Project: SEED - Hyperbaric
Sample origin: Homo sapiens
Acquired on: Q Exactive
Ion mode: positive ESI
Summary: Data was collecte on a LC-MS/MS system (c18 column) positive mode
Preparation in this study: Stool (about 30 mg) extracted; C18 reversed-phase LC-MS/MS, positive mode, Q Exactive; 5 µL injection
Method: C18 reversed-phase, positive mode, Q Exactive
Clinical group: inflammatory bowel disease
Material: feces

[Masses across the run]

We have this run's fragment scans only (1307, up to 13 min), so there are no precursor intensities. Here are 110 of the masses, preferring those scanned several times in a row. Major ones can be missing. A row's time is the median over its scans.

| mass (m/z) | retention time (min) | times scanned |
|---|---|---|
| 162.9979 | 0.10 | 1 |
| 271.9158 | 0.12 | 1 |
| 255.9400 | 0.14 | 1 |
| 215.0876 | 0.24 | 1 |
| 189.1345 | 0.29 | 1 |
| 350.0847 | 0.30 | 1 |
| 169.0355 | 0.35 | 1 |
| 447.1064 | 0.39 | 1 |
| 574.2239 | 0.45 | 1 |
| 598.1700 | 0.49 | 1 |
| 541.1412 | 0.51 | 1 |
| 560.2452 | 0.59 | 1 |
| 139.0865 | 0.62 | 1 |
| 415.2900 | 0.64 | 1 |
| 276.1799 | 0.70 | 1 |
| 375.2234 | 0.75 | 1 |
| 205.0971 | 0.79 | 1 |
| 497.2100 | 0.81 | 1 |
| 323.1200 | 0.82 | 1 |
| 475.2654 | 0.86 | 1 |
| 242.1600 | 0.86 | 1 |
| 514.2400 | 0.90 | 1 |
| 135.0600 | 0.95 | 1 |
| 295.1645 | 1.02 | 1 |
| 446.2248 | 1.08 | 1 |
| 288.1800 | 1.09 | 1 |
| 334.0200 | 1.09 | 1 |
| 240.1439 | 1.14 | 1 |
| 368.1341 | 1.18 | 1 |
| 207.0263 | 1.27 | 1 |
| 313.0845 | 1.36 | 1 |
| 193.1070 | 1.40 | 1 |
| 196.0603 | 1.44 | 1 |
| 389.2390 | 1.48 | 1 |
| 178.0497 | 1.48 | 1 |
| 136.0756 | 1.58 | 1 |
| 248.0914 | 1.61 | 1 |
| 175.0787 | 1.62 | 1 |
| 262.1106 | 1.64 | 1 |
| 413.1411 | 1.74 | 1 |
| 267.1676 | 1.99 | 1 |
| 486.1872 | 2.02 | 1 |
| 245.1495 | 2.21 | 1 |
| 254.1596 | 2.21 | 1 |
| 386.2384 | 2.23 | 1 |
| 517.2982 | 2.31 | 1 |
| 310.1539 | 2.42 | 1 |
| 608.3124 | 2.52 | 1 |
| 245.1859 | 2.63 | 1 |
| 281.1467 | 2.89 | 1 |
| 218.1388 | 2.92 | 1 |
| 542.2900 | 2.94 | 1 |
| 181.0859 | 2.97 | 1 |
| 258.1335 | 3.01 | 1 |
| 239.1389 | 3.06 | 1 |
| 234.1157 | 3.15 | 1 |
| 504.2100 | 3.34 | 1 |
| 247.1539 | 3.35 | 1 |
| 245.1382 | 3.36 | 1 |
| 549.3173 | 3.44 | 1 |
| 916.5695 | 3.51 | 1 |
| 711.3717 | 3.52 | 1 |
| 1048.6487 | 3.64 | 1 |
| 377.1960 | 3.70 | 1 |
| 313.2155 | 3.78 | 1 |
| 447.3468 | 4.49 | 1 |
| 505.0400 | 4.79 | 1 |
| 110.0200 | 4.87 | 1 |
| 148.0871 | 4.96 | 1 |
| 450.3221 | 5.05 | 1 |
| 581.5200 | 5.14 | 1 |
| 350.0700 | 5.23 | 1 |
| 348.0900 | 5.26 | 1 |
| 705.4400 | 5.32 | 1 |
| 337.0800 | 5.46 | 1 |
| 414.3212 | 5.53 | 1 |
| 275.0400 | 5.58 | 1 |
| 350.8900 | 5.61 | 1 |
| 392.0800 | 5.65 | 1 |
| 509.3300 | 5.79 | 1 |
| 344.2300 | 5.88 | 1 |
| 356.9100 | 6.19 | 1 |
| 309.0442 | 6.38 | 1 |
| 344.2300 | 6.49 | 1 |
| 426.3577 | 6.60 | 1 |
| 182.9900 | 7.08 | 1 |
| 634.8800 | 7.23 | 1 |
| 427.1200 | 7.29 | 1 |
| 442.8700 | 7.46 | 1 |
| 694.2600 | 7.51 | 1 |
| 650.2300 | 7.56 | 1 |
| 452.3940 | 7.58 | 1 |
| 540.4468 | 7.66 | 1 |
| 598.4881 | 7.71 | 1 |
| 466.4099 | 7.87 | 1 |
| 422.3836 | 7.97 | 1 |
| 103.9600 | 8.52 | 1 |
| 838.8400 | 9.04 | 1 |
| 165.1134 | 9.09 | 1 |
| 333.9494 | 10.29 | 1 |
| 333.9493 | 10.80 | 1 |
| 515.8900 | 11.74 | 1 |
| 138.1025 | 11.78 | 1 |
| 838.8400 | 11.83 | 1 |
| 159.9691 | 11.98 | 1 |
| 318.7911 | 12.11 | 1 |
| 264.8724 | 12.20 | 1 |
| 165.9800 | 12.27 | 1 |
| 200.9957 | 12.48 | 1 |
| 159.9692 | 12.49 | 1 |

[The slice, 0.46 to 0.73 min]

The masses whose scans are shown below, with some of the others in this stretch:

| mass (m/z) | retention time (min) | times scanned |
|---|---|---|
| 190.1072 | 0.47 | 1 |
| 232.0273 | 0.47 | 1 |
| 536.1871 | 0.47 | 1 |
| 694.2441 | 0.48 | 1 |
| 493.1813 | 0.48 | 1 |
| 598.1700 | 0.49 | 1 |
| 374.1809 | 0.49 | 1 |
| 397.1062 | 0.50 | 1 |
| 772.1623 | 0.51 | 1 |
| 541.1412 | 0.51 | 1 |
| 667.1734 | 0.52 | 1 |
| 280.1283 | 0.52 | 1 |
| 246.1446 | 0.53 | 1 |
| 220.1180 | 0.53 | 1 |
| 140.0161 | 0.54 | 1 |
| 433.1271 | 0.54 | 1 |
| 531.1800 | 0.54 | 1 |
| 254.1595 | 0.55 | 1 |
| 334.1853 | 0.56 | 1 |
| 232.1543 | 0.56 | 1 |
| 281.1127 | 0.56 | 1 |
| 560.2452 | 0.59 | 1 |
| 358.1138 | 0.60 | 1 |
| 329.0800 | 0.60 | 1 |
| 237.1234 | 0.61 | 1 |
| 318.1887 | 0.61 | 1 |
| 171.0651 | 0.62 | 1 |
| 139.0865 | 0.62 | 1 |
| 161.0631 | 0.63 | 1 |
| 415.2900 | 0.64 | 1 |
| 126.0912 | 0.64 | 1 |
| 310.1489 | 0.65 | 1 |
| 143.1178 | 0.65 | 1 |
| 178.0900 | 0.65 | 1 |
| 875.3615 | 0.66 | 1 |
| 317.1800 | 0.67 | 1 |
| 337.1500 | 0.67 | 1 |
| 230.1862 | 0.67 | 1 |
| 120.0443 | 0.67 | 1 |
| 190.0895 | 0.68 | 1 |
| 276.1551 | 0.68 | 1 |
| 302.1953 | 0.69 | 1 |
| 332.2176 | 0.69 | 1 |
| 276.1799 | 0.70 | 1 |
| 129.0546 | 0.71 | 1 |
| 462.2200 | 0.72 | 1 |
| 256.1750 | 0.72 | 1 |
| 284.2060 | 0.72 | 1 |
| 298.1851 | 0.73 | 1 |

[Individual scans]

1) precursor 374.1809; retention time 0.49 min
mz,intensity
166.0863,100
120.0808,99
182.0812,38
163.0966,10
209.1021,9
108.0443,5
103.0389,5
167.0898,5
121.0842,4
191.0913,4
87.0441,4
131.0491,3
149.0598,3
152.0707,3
Tentative composition C17H28NO8+. Another ion of the same compound would help confirm this.
Peak formulas, by exact mass: 87.0441 = C4H7O2+; 103.0389 = C4H7O3+; 108.0443 = C6H6NO+; 120.0808 = C8H10N+; 163.0966 = C7H15O4+; 166.0863 = C9H12NO2+; 182.0812 = C9H12NO3+; 191.0913 = C8H15O5+; 209.1021 = C8H17O6+

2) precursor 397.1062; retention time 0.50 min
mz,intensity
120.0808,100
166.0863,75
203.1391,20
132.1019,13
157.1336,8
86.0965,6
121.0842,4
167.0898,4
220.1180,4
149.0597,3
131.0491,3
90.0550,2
Ranked ion formulas (unconfirmed): C17H21N2O7S+ 0.53. Top candidate: [M+H]+ of C17H20N2O7S. Under C17H21N2O7S+: fragments: 166.0863 C9H12NO2+, 132.1019 C6H14NO2+, 120.0808 C8H10N+, 86.0965 C5H12N+.

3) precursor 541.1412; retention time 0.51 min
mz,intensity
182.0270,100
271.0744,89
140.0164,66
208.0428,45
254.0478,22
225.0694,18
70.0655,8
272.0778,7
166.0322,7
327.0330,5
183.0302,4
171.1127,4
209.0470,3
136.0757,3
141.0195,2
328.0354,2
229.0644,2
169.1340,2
Ion formula C22H29N4O8S2+; adduct and structure open. Class: Carboxylic acids and derivatives.
Peak formulas, by exact mass: 70.0655 = C4H8N+; 140.0164 = C6H6NOS+; 166.0322 = C8H8NOS+; 182.0270 = C8H8NO2S+; 208.0428 = C10H10NO2S+; 254.0478 = C11H12NO4S+

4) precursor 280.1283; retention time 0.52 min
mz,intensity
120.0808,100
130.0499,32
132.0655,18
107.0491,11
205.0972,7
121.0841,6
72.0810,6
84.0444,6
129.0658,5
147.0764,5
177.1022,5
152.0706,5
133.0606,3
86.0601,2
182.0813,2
Ion C13H18N3O4+, likely [M+H]+ of C13H17N3O4; structure open. This scan alone may not settle the call.
Peak formulas, by exact mass: 72.0810 = C4H10N+; 84.0444 = C4H6NO+; 107.0491 = C7H7O+; 120.0808 = C8H10N+; 129.0658 = C5H9N2O2+; 130.0499 = C5H8NO3+; 132.0655 = C5H10NO3+; 147.0764 = C5H11N2O3+; 152.0706 = C8H10NO2+; 177.1022 = C10H13N2O+; 205.0972 = C11H13N2O2+

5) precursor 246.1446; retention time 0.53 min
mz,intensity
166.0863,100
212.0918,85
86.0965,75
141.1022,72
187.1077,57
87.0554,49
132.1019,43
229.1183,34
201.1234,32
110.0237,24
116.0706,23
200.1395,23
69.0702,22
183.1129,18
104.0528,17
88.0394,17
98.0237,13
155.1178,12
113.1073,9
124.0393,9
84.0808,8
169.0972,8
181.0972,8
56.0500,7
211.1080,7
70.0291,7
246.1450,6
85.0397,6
Ion C10H20N3O4+, likely [M+H]+ of C10H19N3O4; structure open. Class: Carboxylic acids and derivatives.
Structure candidates for C10H19N3O4 [M+H]+, most likely first: Asparaginyl-Isoleucine, CCC(C)C(NC(=O)C(N)CC(N)=O)C(=O)O: 18%; Asn-Leu, CC(C)CC(NC(=O)C(N)CC(N)=O)C(=O)O: 4%; not listed: 78%
Peak formulas, by exact mass: 56.0500 = C3H6N+; 69.0702 = C5H9+; 70.0291 = C3H4NO+; 84.0808 = C5H10N+; 85.0397 = C3H5N2O+; 86.0965 = C5H12N+; 87.0554 = C3H7N2O+; 88.0394 = C3H6NO2+; 98.0237 = C4H4NO2+; 110.0237 = C5H4NO2+; 113.1073 = C6H13N2+; 116.0706 = C5H10NO2+; 124.0393 = C6H6NO2+; 132.1019 = C6H14NO2+; 141.1022 = C7H13N2O+; 155.1178 = C8H15N2O+; 166.0863 = C9H12NO2+; 169.0972 = C8H13N2O2+; 181.0972 = C9H13N2O2+; 183.1129 = C9H15N2O2+; 187.1077 = C8H15N2O3+; 200.1395 = C9H18N3O2+; 201.1234 = C9H17N2O3+; 211.1080 = C10H15N2O3+; 229.1183 = C10H17N2O4+; 246.1450 = C10H20N3O4+ (precursor)

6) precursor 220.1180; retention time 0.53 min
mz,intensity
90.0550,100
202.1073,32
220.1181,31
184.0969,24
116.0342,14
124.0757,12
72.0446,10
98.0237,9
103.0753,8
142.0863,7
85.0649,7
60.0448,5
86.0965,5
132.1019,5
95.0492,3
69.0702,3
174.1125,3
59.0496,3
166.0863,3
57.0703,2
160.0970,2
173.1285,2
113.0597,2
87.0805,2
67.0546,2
Putatively pantothenic acid (C9H17NO5, [M+H]+): CC(C)(CO)C(O)C(=O)NCCC(=O)O. (Organooxygen compounds).
Peak formulas, by exact mass: 57.0703 = C4H9+; 59.0496 = C3H7O+; 67.0546 = C5H7+; 69.0702 = C5H9+; 72.0446 = C3H6NO+; 85.0649 = C5H9O+; 86.0965 = C5H12N+; 87.0805 = C5H11O+; 90.0550 = C3H8NO2+; 95.0492 = C6H7O+; 98.0237 = C4H4NO2+; 103.0753 = C5H11O2+ from *C(O)C(C)(C)CO; 113.0597 = C6H9O2+; 116.0342 = C4H6NO3+ from *C(=O)NCCC(=O)O; 124.0757 = C7H10NO+; 142.0863 = C7H12NO2+; 160.0970 = C7H14NO3+ from *CNC(=O)C(O)C(C)(C)CO; 166.0863 = C9H12NO2+; 174.1125 = C8H16NO3+; 184.0969 = C9H14NO3+; 202.1073 = C9H16NO4+; 220.1181 = C9H18NO5+ (precursor)

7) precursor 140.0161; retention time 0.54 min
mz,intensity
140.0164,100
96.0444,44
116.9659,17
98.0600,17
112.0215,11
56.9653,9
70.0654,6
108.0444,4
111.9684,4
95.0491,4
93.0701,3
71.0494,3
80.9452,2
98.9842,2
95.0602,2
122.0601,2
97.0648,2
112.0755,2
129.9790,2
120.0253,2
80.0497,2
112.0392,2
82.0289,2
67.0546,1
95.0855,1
Tentative composition C6H6NOS+.
Structure candidates for C6H5NOS [M+H]+, most likely first: O-pyridin-3-yl methanethioate, S=COc1cccnc1: 6%; O-pyridin-2-yl methanethioate, S=COc1ccccn1: 4%; not listed: 90%
Peak formulas, by exact mass: 96.0444 = C5H6NO+; 108.0444 = C6H6NO+; 112.0215 = C5H6NS+; 140.0164 = C6H6NOS+ (precursor)

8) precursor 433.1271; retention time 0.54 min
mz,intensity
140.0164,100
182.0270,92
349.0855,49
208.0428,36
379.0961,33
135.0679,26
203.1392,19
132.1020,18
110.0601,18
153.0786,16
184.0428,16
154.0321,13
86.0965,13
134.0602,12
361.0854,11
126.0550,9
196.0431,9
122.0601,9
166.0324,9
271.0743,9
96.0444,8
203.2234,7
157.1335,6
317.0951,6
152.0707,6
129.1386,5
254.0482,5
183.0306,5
Ion C17H25N2O9S+, likely [M+H]+ of C17H24N2O9S; structure open.
Structure candidates for C17H24N2O9S [M+H]+, most likely first: CC(=O)Nc1ccc(O)c(SCC(NCC(=O)C(O)C(O)C(O)CO)C(=O)O)c1 (in silico): 11%; not listed: 89%
Peak formulas, by exact mass: 86.0965 = C5H12N+; 96.0444 = C5H6NO+; 110.0601 = C6H8NO+; 122.0601 = C7H8NO+; 126.0550 = C6H8NO2+; 129.1386 = C7H17N2+; 132.1020 = C6H14NO2+; 134.0602 = C8H8NO+; 135.0679 = C8H9NO+•; 140.0164 = C6H6NOS+; 152.0707 = C8H10NO2+; 153.0786 = C8H11NO2+•; 154.0321 = C7H8NOS+; 157.1335 = C8H17N2O+; 166.0324 = C8H8NOS+; 182.0270 = C8H8NO2S+; 184.0428 = C8H10NO2S+; 196.0431 = C9H10NO2S+; 203.1392 = C9H19N2O3+; 208.0428 = C10H10NO2S+; 254.0482 = C11H12NO4S+; 271.0743 = C11H15N2O4S+; 317.0951 = C16H17N2O3S+; 349.0855 = C16H17N2O5S+; 361.0854 = C17H17N2O5S+; 379.0961 = C17H19N2O6S+

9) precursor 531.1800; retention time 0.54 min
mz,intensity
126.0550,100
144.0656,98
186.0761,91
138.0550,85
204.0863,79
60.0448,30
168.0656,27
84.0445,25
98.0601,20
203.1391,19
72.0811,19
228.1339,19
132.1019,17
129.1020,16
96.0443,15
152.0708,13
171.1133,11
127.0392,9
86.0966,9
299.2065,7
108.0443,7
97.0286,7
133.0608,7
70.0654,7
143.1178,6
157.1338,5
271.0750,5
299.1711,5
Ion C22H31N2O13+, likely [M+H]+ of C22H30N2O13; structure open. Class: Organooxygen compounds.
Peak formulas, by exact mass: 60.0448 = C2H6NO+; 70.0654 = C4H8N+; 72.0811 = C4H10N+; 84.0445 = C4H6NO+; 86.0966 = C5H12N+; 96.0443 = C5H6NO+; 97.0286 = C5H5O2+; 98.0601 = C5H8NO+; 108.0443 = C6H6NO+; 126.0550 = C6H8NO2+; 127.0392 = C6H7O3+; 129.1020 = C6H13N2O+; 132.1019 = C6H14NO2+; 133.0608 = C4H9N2O3+; 138.0550 = C7H8NO2+; 143.1178 = C7H15N2O+; 144.0656 = C6H10NO3+; 152.0708 = C8H10NO2+; 157.1338 = C8H17N2O+; 168.0656 = C8H10NO3+; 171.1133 = C8H15N2O2+; 186.0761 = C8H12NO4+; 203.1391 = C9H19N2O3+; 204.0863 = C8H14NO5+; 271.0750 = C19H11O2+

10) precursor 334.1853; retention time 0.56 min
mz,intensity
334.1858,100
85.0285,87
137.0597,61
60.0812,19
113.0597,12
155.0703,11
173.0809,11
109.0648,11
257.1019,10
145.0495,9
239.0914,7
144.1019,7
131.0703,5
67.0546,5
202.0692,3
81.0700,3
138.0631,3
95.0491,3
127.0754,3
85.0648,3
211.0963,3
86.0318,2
Tentatively the lipid CAR 8:1;O3 (C15H27NO7, [M+H]+).
Peak formulas, by exact mass: 60.0812 = C3H10N+; 67.0546 = C5H7+; 85.0285 = C4H5O2+; 109.0648 = C7H9O+; 113.0597 = C6H9O2+; 131.0703 = C6H11O3+; 137.0597 = C8H9O2+; 144.1019 = C7H14NO2+; 145.0495 = C6H9O4+; 155.0703 = C8H11O3+; 173.0809 = C8H13O4+; 239.0914 = C12H15O5+; 257.1019 = C12H17O6+; 334.1858 = C15H28NO7+ (precursor)

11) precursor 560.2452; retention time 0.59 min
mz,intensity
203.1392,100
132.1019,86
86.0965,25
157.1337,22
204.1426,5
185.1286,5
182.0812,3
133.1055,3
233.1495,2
Ranked ion formulas (unconfirmed): C24H38N3O12+ 0.56. Top candidate: [M+H]+ of C24H37N3O12. Under C24H38N3O12+: assigned product ions: 203.1392 C9H19N2O3+, 185.1286 C9H17N2O2+, 157.1337 C8H17N2O+, 132.1019 C6H14NO2+, 86.0965 C5H12N+.

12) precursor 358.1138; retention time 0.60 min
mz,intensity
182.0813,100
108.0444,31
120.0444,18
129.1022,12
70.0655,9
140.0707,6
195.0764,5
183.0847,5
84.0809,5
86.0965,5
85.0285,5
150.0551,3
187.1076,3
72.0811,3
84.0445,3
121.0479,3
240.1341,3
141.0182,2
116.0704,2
Tentatively COc1cc(NC(C)=O)ccc1OC1OC(C(=O)O)C(O)C(O)C1O or a related isomer (C15H19NO9, [M+H]+). Class: Organooxygen compounds.
Peak formulas, by exact mass: 70.0655 = C4H8N+; 84.0809 = C5H10N+; 85.0285 = C4H5O2+; 86.0965 = C5H12N+; 108.0444 = C6H6NO+; 120.0444 = C7H6NO+; 140.0707 = C7H10NO2+; 182.0813 = C9H12NO3+

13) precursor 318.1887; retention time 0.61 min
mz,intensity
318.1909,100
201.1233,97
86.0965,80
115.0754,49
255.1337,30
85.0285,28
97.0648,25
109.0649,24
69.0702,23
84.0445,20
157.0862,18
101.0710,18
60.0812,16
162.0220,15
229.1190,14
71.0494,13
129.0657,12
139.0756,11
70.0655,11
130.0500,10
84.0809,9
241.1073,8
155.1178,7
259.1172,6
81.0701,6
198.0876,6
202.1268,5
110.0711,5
Fragments with one fitting formula: 155.1178 C8H15N2O+, 129.0657 C5H9N2O2+, 115.0754 C6H11O2+, 109.0649 C7H9O+, 101.0710 C4H9N2O+, 97.0648 C6H9O+, 86.0965 C5H12N+, 85.0285 C4H5O2+, 84.0809 C5H10N+, 84.0445 C4H6NO+, 81.0701 C6H9+, 71.0494 C4H7O+, 70.0655 C4H8N+, 69.0702 C5H9+, 60.0812 C3H10N+. Commonly read as 86.0965 (leucine or isoleucine immonium), 85.0285 (the acylcarnitine marker), 84.0445 (glutamate or glutamine fragment), though other structures fit.

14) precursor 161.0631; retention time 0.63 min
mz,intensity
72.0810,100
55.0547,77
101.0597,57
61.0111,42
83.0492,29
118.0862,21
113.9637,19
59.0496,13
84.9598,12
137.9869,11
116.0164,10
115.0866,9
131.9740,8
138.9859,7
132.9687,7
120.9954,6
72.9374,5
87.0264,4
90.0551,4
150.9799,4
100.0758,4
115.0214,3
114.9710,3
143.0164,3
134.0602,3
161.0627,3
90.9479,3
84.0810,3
Ion formula C7H13O2S+; adduct and structure open. Another ion of the same compound would help confirm this.
Peak formulas, by exact mass: 55.0547 = C4H7+; 59.0496 = C3H7O+; 61.0111 = C2H5S+; 83.0492 = C5H7O+; 87.0264 = C4H7S+; 101.0597 = C5H9O2+; 161.0627 = C7H13O2S+ (precursor)

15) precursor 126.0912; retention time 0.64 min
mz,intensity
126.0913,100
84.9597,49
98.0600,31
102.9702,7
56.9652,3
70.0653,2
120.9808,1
Ion formula C7H12NO+; adduct and structure open. May be an in-source fragment.

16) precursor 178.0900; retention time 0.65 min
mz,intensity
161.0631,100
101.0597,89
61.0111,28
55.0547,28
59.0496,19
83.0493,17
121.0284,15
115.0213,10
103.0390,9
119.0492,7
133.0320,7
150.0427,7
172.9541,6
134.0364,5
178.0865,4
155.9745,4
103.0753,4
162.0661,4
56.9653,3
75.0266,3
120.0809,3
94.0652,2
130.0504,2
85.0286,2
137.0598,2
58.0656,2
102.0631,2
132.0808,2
Ion formula C7H16NO2S+; adduct and structure open.
Peak formulas, by exact mass: 55.0547 = C4H7+; 59.0496 = C3H7O+; 61.0111 = C2H5S+; 83.0493 = C5H7O+; 101.0597 = C5H9O2+; 115.0213 = C5H7OS+; 133.0320 = C5H9O2S+; 161.0631 = C7H13O2S+

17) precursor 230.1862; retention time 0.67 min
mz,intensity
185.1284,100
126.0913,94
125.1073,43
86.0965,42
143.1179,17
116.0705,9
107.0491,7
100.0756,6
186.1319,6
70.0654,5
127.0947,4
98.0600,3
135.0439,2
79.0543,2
Tentative composition C11H24N3O2+.
Peak formulas, by exact mass: 70.0654 = C4H8N+; 86.0965 = C5H12N+; 100.0756 = C5H10NO+; 107.0491 = C7H7O+; 116.0705 = C5H10NO2+; 125.1073 = C7H13N2+; 126.0913 = C7H12NO+; 143.1179 = C7H15N2O+; 185.1284 = C9H17N2O2+

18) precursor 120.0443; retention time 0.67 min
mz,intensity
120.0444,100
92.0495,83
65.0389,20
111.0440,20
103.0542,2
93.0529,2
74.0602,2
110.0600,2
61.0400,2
[M+H-H2O]+ of C7H7NO2, probably 2-Aminobenzoic acid, Nc1ccccc1C(=O)O.
Structure candidates for C7H7NO2 [M+H-H2O]+, most likely first: 2-Aminobenzoic acid, Nc1ccccc1C(=O)O: 77%; not listed: 23%
Peak formulas, by exact mass: 65.0389 = C5H5+; 92.0495 = C6H6N+; 120.0444 = C7H6NO+ (precursor)

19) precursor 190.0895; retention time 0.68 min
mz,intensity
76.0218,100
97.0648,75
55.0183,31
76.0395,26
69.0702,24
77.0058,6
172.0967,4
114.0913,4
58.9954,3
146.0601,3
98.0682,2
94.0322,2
Tentative composition C8H16NO2S+.
Peak formulas, by exact mass: 55.0183 = C3H3O+; 69.0702 = C5H9+; 76.0218 = C2H6NS+; 76.0395 = C2H6NO2+; 77.0058 = C2H5OS+; 97.0648 = C6H9O+

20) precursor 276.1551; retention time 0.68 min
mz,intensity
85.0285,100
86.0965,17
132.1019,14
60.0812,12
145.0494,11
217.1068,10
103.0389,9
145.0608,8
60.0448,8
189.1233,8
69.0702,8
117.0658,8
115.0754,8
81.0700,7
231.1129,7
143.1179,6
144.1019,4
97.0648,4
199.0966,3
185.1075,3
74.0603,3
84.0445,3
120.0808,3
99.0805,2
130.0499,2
Tentative composition C11H22N3O5+.
Peak formulas, by exact mass: 60.0448 = C2H6NO+; 60.0812 = C3H10N+; 69.0702 = C5H9+; 81.0700 = C6H9+; 85.0285 = C4H5O2+; 86.0965 = C5H12N+; 103.0389 = C4H7O3+; 115.0754 = C6H11O2+; 117.0658 = C4H9N2O2+; 132.1019 = C6H14NO2+; 143.1179 = C7H15N2O+; 145.0494 = C6H9O4+; 145.0608 = C5H9N2O3+; 189.1233 = C8H17N2O3+; 217.1068 = C10H17O5+

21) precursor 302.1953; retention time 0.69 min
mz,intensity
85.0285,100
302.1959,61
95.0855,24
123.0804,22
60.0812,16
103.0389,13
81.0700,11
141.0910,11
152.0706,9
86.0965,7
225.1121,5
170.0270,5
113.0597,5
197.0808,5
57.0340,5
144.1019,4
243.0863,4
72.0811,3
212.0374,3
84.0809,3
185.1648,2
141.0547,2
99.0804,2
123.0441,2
CAR 8:1;O, C15H27NO5, [M+H]+; acylcarnitine by its class-specific fragments. The places of the oxygens and of any double bond are not determined.
Peak formulas, by exact mass: 57.0340 = C3H5O+; 60.0812 = C3H10N+; 81.0700 = C6H9+; 85.0285 = C4H5O2+; 86.0965 = C5H12N+; 95.0855 = C7H11+; 103.0389 = C4H7O3+; 113.0597 = C6H9O2+; 123.0804 = C8H11O+; 141.0910 = C8H13O2+; 144.1019 = C7H14NO2+; 152.0706 = C8H10NO2+; 225.1121 = C12H17O4+; 302.1959 = C15H28NO5+ (precursor)

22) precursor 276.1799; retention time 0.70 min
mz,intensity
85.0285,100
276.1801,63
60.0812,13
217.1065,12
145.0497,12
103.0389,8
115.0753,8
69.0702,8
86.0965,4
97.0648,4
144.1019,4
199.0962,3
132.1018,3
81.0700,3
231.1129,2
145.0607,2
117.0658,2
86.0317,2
[M+H]+ of CAR 6:0;O, C13H25NO5 (rule-based lipid annotation).
Peak formulas, by exact mass: 60.0812 = C3H10N+; 69.0702 = C5H9+; 85.0285 = C4H5O2+; 86.0965 = C5H12N+; 97.0648 = C6H9O+; 103.0389 = C4H7O3+; 115.0753 = C6H11O2+; 145.0497 = C6H9O4+; 217.1065 = C10H17O5+; 276.1801 = C13H26NO5+ (precursor)

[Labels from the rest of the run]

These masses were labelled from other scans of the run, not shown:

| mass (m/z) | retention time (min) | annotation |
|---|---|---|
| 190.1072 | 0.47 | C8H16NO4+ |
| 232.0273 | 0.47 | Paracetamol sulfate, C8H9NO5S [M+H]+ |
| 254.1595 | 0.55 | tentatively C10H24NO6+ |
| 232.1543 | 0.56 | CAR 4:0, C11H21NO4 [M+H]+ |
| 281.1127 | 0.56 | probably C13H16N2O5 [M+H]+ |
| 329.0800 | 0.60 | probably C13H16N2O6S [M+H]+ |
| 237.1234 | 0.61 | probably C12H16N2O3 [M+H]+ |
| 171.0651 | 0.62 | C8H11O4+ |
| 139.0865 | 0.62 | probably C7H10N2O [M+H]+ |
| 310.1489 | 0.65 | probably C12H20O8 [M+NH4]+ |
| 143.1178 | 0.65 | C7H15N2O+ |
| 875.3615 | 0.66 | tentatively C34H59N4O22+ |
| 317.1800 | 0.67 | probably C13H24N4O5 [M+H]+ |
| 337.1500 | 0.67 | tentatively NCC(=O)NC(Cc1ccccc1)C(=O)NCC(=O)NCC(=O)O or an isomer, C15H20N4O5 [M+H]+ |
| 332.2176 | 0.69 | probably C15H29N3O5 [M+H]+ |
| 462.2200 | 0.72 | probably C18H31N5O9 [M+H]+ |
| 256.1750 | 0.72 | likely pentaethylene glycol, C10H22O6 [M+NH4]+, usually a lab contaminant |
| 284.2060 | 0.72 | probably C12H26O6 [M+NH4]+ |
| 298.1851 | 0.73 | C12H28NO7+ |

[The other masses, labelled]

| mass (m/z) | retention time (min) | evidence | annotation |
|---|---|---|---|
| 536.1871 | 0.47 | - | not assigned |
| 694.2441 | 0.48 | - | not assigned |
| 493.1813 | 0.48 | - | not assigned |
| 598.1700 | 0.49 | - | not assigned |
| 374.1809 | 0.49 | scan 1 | tentatively C17H28NO8+ |
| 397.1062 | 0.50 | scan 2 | not assigned |
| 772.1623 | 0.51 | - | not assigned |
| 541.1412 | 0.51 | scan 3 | C22H29N4O8S2+ |
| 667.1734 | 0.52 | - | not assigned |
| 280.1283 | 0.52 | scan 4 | probably C13H17N3O4 [M+H]+ |
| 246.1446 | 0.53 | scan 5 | probably C10H19N3O4 [M+H]+ |
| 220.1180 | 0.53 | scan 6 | putatively pantothenic acid, C9H17NO5 [M+H]+ |
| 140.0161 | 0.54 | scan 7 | tentatively C6H6NOS+ |
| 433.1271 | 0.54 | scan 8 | probably C17H24N2O9S [M+H]+ |
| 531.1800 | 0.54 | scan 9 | probably C22H30N2O13 [M+H]+ |
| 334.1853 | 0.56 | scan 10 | tentatively CAR 8:1;O3, C15H27NO7 [M+H]+ |
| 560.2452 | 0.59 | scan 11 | not assigned |
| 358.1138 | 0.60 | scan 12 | tentatively COc1cc(NC(C)=O)ccc1OC1OC(C(=O)O)C(O)C(O)C1O or an isomer, C15H19NO9 [M+H]+ |
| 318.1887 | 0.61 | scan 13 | not assigned |
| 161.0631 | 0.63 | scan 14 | probably C7H13O2S+ |
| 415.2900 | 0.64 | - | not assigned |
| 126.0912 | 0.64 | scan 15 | probably C7H12NO+ |
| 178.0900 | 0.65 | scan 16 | C7H16NO2S+ |
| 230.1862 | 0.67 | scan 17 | tentatively C11H24N3O2+ |
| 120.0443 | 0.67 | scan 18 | likely 2-Aminobenzoic acid, C7H7NO2 [M+H-H2O]+ |
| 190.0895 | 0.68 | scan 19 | tentatively C8H16NO2S+ |
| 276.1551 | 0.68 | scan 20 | tentatively C11H22N3O5+ |
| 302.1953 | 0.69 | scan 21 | CAR 8:1;O, C15H27NO5 [M+H]+ |
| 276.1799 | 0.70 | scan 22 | CAR 6:0;O, C13H25NO5 [M+H]+ |
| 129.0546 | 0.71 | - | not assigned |